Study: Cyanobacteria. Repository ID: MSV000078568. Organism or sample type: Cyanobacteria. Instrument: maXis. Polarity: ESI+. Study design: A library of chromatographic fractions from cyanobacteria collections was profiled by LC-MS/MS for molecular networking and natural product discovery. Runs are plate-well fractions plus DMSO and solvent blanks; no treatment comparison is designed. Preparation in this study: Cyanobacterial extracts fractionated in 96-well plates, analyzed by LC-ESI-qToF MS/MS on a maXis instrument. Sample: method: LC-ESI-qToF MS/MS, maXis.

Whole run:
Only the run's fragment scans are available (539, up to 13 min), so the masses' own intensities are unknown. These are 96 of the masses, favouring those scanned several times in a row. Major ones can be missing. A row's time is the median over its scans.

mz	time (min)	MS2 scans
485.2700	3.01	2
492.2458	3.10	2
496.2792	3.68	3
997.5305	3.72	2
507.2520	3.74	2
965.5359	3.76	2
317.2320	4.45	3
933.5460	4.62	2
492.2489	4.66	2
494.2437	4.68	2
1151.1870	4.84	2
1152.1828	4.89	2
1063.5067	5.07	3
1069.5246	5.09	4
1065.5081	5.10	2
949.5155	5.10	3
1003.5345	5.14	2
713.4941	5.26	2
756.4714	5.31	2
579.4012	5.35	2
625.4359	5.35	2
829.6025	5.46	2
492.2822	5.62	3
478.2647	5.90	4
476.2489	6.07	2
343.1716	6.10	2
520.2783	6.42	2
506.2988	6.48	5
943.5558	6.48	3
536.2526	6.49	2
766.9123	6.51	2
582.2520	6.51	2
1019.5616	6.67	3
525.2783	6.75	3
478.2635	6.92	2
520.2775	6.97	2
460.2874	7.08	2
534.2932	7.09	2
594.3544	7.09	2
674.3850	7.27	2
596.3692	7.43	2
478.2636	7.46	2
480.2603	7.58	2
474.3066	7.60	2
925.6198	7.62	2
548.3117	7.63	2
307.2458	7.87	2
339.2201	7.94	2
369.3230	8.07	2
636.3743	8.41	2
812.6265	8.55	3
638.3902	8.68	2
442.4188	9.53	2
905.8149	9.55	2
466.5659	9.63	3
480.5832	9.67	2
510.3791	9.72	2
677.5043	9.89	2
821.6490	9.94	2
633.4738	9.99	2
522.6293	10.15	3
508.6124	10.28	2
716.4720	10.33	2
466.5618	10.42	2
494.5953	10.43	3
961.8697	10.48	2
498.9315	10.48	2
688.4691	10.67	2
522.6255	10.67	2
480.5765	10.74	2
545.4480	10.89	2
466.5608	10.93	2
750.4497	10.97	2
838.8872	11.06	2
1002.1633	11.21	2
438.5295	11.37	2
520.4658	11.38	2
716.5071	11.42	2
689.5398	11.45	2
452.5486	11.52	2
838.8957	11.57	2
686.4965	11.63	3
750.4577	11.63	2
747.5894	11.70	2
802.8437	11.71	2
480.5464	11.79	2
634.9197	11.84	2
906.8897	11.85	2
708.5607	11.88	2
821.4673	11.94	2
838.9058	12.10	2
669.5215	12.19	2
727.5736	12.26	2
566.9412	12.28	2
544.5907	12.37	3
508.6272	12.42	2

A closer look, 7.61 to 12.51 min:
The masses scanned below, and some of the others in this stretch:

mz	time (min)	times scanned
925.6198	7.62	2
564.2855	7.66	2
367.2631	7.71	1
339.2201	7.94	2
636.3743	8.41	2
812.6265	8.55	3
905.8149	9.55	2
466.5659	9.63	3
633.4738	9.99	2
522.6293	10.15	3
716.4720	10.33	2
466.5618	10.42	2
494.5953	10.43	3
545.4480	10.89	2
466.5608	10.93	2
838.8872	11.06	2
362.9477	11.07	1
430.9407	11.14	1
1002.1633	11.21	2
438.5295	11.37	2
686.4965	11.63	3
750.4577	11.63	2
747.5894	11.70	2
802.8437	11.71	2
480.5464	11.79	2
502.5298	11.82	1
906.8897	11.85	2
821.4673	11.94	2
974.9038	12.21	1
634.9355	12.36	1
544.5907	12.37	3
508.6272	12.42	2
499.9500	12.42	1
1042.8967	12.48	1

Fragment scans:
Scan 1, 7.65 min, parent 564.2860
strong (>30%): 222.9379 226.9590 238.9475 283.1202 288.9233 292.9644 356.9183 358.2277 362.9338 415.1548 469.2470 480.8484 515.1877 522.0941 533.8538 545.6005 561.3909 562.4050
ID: Ion formula probably C35H38N3O4+. This ion alone may not settle the call.

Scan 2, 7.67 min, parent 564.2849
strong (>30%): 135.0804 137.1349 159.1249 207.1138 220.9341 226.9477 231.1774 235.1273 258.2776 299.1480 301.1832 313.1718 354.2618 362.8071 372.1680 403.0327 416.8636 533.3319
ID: Ion formula probably C35H38N3O4+. This ion alone may not settle the call.

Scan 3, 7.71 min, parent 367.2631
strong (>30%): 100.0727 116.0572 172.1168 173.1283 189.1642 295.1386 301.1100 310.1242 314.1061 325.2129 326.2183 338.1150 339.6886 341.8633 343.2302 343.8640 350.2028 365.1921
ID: Ion formula probably C23H36NaO2+. This ion alone may not settle the call.

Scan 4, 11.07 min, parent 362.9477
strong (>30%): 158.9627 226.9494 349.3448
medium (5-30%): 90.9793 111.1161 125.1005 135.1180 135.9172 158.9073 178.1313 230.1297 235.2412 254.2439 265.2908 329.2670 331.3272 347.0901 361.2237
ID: Likely inorganic or metal-containing ion. This scan alone may not settle the call. (p = 0.73)

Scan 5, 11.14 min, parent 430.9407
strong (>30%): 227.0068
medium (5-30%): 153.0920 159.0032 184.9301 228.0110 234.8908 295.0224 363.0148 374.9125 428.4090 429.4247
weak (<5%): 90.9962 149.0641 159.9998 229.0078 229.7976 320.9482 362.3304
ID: Likely inorganic or metal-containing ion. This scan alone may not settle the call. (p = 0.55)

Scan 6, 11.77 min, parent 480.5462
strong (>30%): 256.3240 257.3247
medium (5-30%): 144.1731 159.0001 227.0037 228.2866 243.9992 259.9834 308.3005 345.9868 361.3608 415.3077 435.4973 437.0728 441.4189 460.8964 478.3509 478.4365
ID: Ion formula probably C33H70N+. This scan alone may not settle the call. Some main peaks are unassigned, so the spectrum may be mixed.

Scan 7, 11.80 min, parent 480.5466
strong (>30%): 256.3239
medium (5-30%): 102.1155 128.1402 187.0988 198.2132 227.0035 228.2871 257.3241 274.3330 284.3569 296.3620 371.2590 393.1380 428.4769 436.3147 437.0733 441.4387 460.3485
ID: Ion formula probably C33H70N+. This scan alone may not settle the call. Some main peaks are unassigned, so the spectrum may be mixed.

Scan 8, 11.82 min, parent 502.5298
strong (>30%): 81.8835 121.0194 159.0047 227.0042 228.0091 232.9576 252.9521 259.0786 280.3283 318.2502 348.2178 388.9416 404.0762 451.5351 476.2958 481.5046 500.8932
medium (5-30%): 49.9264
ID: Ion formula probably C33H69NNa+. This ion alone may not settle the call. Some main peaks are unassigned, so the spectrum may be mixed.

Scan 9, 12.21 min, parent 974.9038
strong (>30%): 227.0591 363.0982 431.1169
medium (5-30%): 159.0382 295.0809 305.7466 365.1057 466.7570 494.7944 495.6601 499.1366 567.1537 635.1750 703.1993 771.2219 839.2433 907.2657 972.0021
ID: Ion formula probably C62H120NO6+. This scan alone may not settle the call.

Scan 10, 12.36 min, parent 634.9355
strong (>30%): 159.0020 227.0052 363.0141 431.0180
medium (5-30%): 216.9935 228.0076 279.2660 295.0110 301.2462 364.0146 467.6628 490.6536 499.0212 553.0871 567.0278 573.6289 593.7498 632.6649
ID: Likely inorganic or metal-containing ion. This scan alone may not settle the call. (p = 0.57)

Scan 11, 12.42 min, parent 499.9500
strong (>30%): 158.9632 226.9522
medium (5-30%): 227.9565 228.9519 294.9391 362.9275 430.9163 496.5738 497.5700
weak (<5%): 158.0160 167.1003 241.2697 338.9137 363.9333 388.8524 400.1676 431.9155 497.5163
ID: Likely inorganic or metal-containing ion. (p = 0.80)

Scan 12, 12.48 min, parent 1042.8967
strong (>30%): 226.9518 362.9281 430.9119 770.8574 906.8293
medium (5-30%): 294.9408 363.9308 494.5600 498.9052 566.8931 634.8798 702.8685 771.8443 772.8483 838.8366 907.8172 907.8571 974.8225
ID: Ion formula probably C63H121NNaO8+. This ion alone may not settle the call. Some main peaks are unassigned, so the spectrum may be mixed.

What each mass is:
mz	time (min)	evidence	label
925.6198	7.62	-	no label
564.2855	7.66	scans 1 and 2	tentatively C35H38N3O4+
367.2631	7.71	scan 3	tentatively C23H36NaO2+
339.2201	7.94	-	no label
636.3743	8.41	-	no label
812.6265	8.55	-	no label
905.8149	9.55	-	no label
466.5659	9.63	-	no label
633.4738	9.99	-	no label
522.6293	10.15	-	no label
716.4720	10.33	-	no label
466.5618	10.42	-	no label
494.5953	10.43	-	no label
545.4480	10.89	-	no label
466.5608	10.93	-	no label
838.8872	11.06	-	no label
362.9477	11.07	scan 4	probably an inorganic or metal-containing ion
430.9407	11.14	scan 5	probably an inorganic or metal-containing ion
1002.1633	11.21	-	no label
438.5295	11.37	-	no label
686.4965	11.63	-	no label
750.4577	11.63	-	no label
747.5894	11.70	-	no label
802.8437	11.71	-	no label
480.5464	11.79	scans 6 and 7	tentatively C33H70N+ (the spectrum may be mixed)
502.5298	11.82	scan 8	tentatively C33H69NNa+ (the spectrum may be mixed)
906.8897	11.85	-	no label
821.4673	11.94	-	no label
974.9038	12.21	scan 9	tentatively C62H120NO6+
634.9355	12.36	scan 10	probably an inorganic or metal-containing ion
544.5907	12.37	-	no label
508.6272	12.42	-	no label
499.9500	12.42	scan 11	probably an inorganic or metal-containing ion
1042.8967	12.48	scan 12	tentatively C63H121NNaO8+ (the spectrum may be mixed)